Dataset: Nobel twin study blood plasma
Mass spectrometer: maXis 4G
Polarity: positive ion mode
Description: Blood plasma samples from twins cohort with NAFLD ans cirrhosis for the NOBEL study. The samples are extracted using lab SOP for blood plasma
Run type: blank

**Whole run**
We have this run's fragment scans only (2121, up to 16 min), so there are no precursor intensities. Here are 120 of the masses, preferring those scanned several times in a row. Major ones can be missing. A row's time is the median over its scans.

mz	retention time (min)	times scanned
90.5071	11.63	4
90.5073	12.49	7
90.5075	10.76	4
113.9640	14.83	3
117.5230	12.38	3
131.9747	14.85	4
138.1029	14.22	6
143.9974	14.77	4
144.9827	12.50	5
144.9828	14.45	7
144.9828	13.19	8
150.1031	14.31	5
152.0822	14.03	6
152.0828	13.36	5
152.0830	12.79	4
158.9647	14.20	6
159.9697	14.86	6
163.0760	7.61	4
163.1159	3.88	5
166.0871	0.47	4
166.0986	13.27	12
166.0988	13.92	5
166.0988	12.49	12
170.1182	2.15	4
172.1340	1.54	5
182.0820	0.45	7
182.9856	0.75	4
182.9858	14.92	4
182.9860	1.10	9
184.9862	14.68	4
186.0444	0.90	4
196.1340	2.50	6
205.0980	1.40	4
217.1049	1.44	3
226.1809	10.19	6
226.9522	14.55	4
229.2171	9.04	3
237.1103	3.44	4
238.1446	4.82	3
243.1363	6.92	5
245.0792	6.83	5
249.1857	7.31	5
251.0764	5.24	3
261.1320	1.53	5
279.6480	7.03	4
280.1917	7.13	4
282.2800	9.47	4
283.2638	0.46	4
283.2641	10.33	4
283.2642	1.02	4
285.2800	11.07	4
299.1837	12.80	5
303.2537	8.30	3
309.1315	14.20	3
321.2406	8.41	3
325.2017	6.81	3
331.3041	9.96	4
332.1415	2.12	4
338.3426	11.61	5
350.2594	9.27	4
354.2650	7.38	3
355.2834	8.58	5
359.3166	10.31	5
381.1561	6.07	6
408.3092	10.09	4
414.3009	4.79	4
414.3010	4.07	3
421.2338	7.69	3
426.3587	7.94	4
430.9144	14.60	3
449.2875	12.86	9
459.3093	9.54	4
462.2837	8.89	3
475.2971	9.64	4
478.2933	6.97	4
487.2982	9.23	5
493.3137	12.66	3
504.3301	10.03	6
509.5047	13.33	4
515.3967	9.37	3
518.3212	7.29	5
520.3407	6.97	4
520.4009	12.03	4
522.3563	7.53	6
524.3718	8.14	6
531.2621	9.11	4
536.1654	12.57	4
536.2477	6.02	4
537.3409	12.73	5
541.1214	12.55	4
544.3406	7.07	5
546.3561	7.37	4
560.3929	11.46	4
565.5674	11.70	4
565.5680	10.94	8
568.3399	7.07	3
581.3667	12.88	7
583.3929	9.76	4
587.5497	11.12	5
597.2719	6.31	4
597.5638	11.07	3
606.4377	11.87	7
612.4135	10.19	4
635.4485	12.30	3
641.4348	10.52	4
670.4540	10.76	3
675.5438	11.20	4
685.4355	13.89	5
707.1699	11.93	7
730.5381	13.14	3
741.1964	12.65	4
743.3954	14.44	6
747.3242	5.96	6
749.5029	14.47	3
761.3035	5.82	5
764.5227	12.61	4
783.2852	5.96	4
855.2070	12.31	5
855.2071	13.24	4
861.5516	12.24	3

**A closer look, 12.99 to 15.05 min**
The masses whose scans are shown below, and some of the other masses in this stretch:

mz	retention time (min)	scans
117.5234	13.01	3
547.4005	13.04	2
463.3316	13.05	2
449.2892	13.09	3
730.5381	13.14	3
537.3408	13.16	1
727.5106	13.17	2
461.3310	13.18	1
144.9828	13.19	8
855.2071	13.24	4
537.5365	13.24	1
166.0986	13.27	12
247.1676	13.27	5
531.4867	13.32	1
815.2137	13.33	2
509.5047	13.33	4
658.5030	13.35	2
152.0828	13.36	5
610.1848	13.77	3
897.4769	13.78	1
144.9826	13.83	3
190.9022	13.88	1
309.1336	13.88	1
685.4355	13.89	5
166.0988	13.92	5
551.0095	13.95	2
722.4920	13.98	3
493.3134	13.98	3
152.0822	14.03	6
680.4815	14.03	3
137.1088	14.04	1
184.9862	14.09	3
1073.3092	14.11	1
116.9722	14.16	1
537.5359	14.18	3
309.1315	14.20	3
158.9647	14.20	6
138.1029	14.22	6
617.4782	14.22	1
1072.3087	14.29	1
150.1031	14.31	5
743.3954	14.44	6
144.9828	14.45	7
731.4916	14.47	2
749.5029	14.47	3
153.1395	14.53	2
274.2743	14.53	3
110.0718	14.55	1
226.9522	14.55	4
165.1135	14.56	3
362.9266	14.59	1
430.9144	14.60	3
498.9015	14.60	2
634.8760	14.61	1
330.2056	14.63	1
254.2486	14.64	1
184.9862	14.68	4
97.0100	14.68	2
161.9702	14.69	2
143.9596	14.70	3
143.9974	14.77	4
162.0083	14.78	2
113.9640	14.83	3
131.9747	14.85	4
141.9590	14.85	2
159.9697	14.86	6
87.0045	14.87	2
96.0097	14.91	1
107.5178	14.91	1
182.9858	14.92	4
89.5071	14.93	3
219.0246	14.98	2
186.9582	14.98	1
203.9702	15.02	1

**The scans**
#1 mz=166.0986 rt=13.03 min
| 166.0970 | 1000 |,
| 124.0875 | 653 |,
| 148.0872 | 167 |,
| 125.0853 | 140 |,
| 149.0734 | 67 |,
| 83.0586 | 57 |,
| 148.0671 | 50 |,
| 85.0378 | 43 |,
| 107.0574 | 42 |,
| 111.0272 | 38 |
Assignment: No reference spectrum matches. Formula: undetermined. Precursor loses NH3 to 149.0734, C2H2O to 124.0875. Fragments with one fitting formula: 148.0872 C8H10N3+.

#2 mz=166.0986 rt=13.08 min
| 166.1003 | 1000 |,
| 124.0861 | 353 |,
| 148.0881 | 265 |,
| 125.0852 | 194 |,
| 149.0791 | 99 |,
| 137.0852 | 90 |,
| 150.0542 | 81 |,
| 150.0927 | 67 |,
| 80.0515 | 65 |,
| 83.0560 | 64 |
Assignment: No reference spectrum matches. Formula: undetermined. Precursor loses H2O to 148.0881.

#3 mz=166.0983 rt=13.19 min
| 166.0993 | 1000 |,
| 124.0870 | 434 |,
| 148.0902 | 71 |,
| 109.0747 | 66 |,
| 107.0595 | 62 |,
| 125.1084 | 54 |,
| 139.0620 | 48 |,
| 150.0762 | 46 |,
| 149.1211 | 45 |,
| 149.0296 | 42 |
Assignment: C8H12N3O+; most likely C8H11N3O as [M+H]+. No structure assigned. This scan alone may not settle the call. Confidence 0.80.
Candidates for C8H11N3O [M+H]+, with the chance of each: N-(2,5-dimethylpyrimidin-4-yl)acetamide, CC(=O)Nc1nc(C)ncc1C (in silico): 0.07 | CC(=O)Nc1cnc(C)nc1C (in silico): 0.03 | CC(=O)Nc1nc(C)cnc1C (in silico): 0.03 | something else: 0.87

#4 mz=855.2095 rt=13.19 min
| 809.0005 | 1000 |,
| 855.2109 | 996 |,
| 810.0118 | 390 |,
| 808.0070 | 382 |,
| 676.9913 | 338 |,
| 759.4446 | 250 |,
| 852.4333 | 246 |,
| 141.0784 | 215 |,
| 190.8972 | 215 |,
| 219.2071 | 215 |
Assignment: Ion formula probably C42H40NaO18+. This scan alone may not settle the call. Some main peaks are unassigned, so the spectrum may be mixed.

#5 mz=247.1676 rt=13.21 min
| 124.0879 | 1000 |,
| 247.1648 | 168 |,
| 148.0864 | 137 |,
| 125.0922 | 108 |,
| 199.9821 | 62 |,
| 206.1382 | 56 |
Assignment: Ion formula probably C12H19N6+. This scan alone may not settle the call. Confidence 0.89.

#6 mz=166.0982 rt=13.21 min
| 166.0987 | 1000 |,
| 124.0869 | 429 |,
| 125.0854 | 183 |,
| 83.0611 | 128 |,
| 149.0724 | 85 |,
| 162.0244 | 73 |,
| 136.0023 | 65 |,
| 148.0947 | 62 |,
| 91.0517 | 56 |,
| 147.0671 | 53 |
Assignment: C8H12N3O+; most likely C8H11N3O as [M+H]+. No structure assigned. This scan alone may not settle the call. Confidence 0.79.
Candidates for C8H11N3O [M+H]+, with the chance of each: N-(2,5-dimethylpyrimidin-4-yl)acetamide, CC(=O)Nc1nc(C)ncc1C (in silico): 0.07 | CC(=O)Nc1cnc(C)nc1C (in silico): 0.03 | CC(=O)Nc1nc(C)cnc1C (in silico): 0.03 | something else: 0.87

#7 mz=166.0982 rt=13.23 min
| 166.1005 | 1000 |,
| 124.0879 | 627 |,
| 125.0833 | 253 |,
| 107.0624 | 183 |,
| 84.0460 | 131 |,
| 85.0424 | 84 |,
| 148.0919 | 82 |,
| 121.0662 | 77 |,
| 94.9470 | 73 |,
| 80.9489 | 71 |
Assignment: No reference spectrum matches. Ranked ion formulas (unconfirmed): C8H12N3O+, score 0.61. If right, neutral C8H11N3O, [M+H]+. Precursor loses C2H2O to 124.0879.

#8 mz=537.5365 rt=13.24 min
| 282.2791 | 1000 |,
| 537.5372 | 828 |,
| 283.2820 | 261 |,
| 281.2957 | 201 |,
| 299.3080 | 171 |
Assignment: [M+H]+ of C34H68N2O2; a weak lead is N-[2-(hexadecanoylamino)ethyl]hexadecanamide, CCCCCCCCCCCCCCCC(=O)NCCNC(=O)CCCCCCCCCCCCCCC or something close to it. Confidence 0.68. Class: Fatty Acyls.

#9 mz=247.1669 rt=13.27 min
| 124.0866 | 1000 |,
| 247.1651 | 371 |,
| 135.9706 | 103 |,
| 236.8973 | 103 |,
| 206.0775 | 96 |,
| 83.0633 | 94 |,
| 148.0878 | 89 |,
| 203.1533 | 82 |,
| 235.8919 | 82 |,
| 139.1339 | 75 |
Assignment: Ion formula probably C12H19N6+. Confidence 0.66.

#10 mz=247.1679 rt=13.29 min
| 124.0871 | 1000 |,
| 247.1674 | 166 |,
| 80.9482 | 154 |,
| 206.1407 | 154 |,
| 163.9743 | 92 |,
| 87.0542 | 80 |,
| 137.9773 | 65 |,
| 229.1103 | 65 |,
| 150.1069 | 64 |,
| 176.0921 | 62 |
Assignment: Composition C12H19N6+; not identified further. This scan alone may not settle the call. Confidence 0.96.

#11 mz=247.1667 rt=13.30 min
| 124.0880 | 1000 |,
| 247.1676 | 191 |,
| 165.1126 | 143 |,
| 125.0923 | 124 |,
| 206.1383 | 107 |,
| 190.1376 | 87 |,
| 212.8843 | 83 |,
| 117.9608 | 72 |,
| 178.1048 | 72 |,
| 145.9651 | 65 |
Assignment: Composition C12H19N6+; not identified further. This scan alone may not settle the call. Confidence 0.97.

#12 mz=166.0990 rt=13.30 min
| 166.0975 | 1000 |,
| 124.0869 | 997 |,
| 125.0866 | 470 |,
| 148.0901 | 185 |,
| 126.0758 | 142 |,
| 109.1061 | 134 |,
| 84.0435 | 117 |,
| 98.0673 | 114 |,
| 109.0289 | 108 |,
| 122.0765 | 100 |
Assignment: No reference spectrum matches. Formula: undetermined. Precursor loses H2O to 148.0901. Fragments with one fitting formula: 124.0869 C6H10N3+, 109.0289 C6H5O2+.

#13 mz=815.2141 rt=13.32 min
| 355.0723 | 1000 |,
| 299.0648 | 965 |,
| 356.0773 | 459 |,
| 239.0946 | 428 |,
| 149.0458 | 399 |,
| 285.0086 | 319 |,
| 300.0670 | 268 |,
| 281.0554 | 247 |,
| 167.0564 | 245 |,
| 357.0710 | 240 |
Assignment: Reads as siloxane background ion. Confidence 0.95.

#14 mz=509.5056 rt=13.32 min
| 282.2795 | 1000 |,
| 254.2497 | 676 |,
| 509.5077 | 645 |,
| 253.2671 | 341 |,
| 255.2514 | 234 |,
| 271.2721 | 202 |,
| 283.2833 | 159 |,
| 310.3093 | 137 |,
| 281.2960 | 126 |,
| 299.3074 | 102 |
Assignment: Ion formula probably C32H65N2O2+. This scan alone may not settle the call. Confidence 0.73.

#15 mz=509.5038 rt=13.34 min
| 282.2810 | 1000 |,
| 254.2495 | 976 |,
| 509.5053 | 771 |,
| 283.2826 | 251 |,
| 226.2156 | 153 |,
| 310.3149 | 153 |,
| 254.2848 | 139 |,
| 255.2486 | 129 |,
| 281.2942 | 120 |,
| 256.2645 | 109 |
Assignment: Likely N-[2-(tetradecanoylamino)ethyl]hexadecanamide, CCCCCCCCCCCCCCCC(=O)NCCNC(=O)CCCCCCCCCCCCC or a close isomer (C32H64N2O2, [M+H]+). Confidence 0.73. Class: Fatty Acyls. This scan alone may not settle the call.

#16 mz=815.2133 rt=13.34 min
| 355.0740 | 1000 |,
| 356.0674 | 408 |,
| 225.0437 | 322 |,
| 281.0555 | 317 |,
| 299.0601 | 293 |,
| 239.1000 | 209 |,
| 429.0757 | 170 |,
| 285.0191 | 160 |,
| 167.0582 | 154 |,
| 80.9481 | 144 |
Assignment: Reads as siloxane background ion. This scan alone may not settle the call. Confidence 0.93.

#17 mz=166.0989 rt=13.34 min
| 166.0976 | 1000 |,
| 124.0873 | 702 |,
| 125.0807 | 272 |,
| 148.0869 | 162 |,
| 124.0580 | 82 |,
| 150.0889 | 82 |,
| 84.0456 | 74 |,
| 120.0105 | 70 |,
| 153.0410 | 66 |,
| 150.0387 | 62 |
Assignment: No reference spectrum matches. Formula: undetermined. Fragments with one fitting formula: 148.0869 C8H10N3+, 124.0873 C6H10N3+, 84.0456 C4H6NO+.

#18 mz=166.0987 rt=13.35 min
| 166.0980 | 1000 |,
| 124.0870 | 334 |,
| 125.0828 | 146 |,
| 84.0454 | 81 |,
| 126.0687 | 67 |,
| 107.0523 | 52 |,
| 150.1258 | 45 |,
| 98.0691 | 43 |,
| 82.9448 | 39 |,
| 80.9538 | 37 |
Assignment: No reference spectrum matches. Formula: undetermined. Fragments with one fitting formula: 124.0870 C6H10N3+, 84.0454 C4H6NO+.

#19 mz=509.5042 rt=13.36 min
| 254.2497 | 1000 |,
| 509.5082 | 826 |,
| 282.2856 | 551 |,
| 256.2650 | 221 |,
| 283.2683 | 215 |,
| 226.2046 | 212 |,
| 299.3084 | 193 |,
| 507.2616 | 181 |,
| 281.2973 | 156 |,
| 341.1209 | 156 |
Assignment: Ion formula probably C32H65N2O2+. This scan alone may not settle the call.

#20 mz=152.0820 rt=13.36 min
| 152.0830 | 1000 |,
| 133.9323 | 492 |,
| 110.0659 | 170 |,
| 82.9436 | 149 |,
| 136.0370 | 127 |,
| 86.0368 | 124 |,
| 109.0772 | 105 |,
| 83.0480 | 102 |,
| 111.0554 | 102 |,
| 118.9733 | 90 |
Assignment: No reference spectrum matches. Formula: undetermined. Precursor loses HNCO to 109.0772. Fragments with one fitting formula: 111.0554 C5H7N2O+, 109.0772 C6H9N2+.

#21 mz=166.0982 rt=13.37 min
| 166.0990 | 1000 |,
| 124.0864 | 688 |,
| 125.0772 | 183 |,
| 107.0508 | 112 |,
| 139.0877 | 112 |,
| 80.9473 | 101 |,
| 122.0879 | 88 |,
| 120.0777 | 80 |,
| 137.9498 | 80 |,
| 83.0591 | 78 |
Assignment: Composition C8H12N3O+; not identified further. This scan alone may not settle the call.

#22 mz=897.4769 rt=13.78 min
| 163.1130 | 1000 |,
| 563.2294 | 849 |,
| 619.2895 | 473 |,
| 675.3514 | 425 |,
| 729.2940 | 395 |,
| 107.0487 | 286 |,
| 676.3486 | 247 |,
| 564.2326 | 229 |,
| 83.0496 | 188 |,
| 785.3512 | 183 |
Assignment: Ion formula probably C53H69O12+. Confidence 0.57.
Candidates for C53H68O12 [M+H]+, with the chance of each: CC(C)(C)c1cc(CCC(=O)OCC(COC(=O)CCc2ccc(O)cc2)(COC(=O)CCc2ccc(O)cc2)COC(=O)CCc2cc(C(C)(C)C)c(O)c(C(C)(C)C)c2)ccc1O (in silico): 0.14 | something else: 0.86

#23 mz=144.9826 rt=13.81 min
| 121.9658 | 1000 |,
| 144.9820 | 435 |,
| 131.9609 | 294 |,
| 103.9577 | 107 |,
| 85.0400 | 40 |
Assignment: Reads as inorganic or metal-containing ion. Confidence 0.80.

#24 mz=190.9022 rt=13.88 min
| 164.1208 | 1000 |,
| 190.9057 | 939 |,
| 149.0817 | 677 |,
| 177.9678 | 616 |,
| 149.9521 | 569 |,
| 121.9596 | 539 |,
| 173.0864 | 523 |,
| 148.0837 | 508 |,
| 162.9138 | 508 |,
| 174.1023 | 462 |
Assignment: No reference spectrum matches. Formula: undetermined.

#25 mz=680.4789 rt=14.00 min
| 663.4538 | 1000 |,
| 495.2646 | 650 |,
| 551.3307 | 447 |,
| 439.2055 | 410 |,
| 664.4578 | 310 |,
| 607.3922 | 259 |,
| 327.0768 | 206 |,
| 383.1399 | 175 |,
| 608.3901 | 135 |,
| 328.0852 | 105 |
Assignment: Assigned ions: 663.4538 C42H64O4P+, 607.3922 C38H56O4P+, 551.3307 C34H48O4P+, 439.2055 C26H32O4P+. Tentatively Tris(2,4-di-tert-butylphenyl)phosphate, CC(C)(C)c1ccc(OP(=O)(Oc2ccc(C(C)(C)C)cc2C(C)(C)C)Oc2ccc(C(C)(C)C)cc2C(C)(C)C)c(C(C)(C)C)c1 (C42H63O4P, [M+NH4]+). Confidence 0.52. Class: Organic phosphoric acids and derivatives.
Candidates for C42H63O4P [M+NH4]+, with the chance of each: Tris(2,4-di-tert-butylphenyl)phosphate, CC(C)(C)c1ccc(OP(=O)(Oc2ccc(C(C)(C)C)cc2C(C)(C)C)Oc2ccc(C(C)(C)C)cc2C(C)(C)C)c(C(C)(C)C)c1: 0.52 | something else: 0.48

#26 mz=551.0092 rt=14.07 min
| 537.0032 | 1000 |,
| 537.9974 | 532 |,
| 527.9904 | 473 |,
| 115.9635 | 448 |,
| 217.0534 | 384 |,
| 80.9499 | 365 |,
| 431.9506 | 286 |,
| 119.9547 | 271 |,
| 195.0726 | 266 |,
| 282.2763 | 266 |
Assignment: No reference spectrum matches. Formula: undetermined.

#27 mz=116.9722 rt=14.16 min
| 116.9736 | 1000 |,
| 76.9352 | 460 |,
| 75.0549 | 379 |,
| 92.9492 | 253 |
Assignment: Reads as inorganic or metal-containing ion. Confidence 0.80.

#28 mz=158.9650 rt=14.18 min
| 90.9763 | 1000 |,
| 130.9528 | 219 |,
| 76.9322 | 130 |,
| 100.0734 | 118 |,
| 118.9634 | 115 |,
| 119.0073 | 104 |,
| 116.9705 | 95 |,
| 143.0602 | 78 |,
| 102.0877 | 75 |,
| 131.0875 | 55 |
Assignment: Reads as salt cluster ion. Confidence 0.65.

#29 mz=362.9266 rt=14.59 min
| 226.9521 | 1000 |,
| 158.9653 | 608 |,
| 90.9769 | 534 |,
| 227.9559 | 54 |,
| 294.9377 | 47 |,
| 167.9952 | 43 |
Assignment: Reads as salt cluster ion. Confidence 0.80.

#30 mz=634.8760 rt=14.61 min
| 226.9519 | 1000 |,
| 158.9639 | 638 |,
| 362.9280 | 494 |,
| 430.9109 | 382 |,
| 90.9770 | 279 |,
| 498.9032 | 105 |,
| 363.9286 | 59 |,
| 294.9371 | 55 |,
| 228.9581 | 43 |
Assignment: Reads as salt cluster ion. Confidence 0.80.

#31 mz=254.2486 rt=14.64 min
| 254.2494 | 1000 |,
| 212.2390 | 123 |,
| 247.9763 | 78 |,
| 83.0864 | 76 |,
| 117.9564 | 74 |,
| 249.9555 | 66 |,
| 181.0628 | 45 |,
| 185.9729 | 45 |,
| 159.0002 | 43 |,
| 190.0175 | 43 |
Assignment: Ion formula probably C16H32NO+.

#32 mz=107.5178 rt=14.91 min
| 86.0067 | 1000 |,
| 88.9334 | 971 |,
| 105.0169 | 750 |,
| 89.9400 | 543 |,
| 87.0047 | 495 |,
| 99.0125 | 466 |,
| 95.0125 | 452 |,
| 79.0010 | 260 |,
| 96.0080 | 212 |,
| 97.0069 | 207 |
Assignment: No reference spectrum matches. Formula: undetermined.

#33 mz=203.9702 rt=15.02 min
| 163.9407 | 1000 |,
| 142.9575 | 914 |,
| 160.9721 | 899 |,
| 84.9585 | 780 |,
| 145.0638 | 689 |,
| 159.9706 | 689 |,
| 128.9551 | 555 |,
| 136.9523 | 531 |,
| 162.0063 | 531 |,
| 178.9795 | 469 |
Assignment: Reads as inorganic or metal-containing ion. Confidence 0.65.

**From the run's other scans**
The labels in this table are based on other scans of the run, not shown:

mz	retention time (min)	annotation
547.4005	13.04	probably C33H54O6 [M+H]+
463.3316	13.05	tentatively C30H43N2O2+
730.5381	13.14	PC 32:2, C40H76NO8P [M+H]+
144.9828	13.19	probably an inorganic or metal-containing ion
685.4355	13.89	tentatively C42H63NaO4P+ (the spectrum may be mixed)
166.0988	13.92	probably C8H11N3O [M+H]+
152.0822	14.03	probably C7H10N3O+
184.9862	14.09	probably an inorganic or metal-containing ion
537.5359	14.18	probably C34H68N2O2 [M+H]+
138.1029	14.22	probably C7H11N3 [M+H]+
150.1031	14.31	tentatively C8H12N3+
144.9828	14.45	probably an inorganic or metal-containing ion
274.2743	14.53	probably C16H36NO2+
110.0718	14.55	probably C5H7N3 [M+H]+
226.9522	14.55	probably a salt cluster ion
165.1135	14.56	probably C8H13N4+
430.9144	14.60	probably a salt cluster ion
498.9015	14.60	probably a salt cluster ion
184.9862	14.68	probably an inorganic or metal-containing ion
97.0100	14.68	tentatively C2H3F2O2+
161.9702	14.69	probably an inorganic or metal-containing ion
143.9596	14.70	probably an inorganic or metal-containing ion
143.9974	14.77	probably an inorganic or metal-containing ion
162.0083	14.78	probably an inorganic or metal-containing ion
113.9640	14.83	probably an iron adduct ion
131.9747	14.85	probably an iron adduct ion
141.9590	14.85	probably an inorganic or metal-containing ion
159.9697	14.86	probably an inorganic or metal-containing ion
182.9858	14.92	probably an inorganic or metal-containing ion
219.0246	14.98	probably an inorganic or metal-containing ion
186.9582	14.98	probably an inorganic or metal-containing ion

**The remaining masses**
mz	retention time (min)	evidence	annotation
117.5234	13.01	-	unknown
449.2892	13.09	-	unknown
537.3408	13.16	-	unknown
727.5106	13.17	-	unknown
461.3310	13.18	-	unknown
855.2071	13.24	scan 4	tentatively C42H40NaO18+ (the spectrum may be mixed)
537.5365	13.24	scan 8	tentatively N-[2-(hexadecanoylamino)ethyl]hexadecanamide or an isomer, C34H68N2O2 [M+H]+, usually a lab contaminant
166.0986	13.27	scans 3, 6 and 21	probably C8H11N3O [M+H]+
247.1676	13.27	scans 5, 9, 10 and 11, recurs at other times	tentatively C12H19N6+ (perhaps background, or a peak's tail)
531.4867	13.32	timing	probably [M+Na]+ of the molecule that gives 509.5047 (C32H64N2O2), usually a lab contaminant
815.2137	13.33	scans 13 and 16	probably a siloxane background ion
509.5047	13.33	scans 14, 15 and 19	likely N-[2-(tetradecanoylamino)ethyl]hexadecanamide or an isomer, C32H64N2O2 [M+H]+, usually a lab contaminant
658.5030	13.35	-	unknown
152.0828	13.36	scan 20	unknown
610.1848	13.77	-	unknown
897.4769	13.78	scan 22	tentatively C53H69O12+
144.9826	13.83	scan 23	probably an inorganic or metal-containing ion
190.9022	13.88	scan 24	unknown
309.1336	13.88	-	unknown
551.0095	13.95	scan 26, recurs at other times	unknown (perhaps background, or a peak's tail)
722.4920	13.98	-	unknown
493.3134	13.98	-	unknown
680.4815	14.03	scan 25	tentatively Tris(2,4-di-tert-butylphenyl)phosphate, C42H63O4P [M+NH4]+, usually a lab contaminant
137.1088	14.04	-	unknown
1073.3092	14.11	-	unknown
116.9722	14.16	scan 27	probably an inorganic or metal-containing ion
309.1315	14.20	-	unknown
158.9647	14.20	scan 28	probably a salt cluster ion
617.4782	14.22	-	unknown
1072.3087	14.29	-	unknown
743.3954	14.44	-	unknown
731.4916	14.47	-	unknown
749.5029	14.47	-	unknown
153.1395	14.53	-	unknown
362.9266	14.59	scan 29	probably a salt cluster ion
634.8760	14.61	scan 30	probably a salt cluster ion
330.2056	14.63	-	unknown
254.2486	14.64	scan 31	tentatively C16H32NO+
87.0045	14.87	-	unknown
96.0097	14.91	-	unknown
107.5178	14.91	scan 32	unknown
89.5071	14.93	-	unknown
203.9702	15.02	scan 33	probably an inorganic or metal-containing ion

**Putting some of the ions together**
- At 13.33 min, 2 masses probably come from one molecule, likely N-[2-(tetradecanoylamino)ethyl]hexadecanamide or an isomer (C32H64N2O2), usually a lab contaminant: 509.5047 [M+H]+ and 531.4867 [M+Na]+.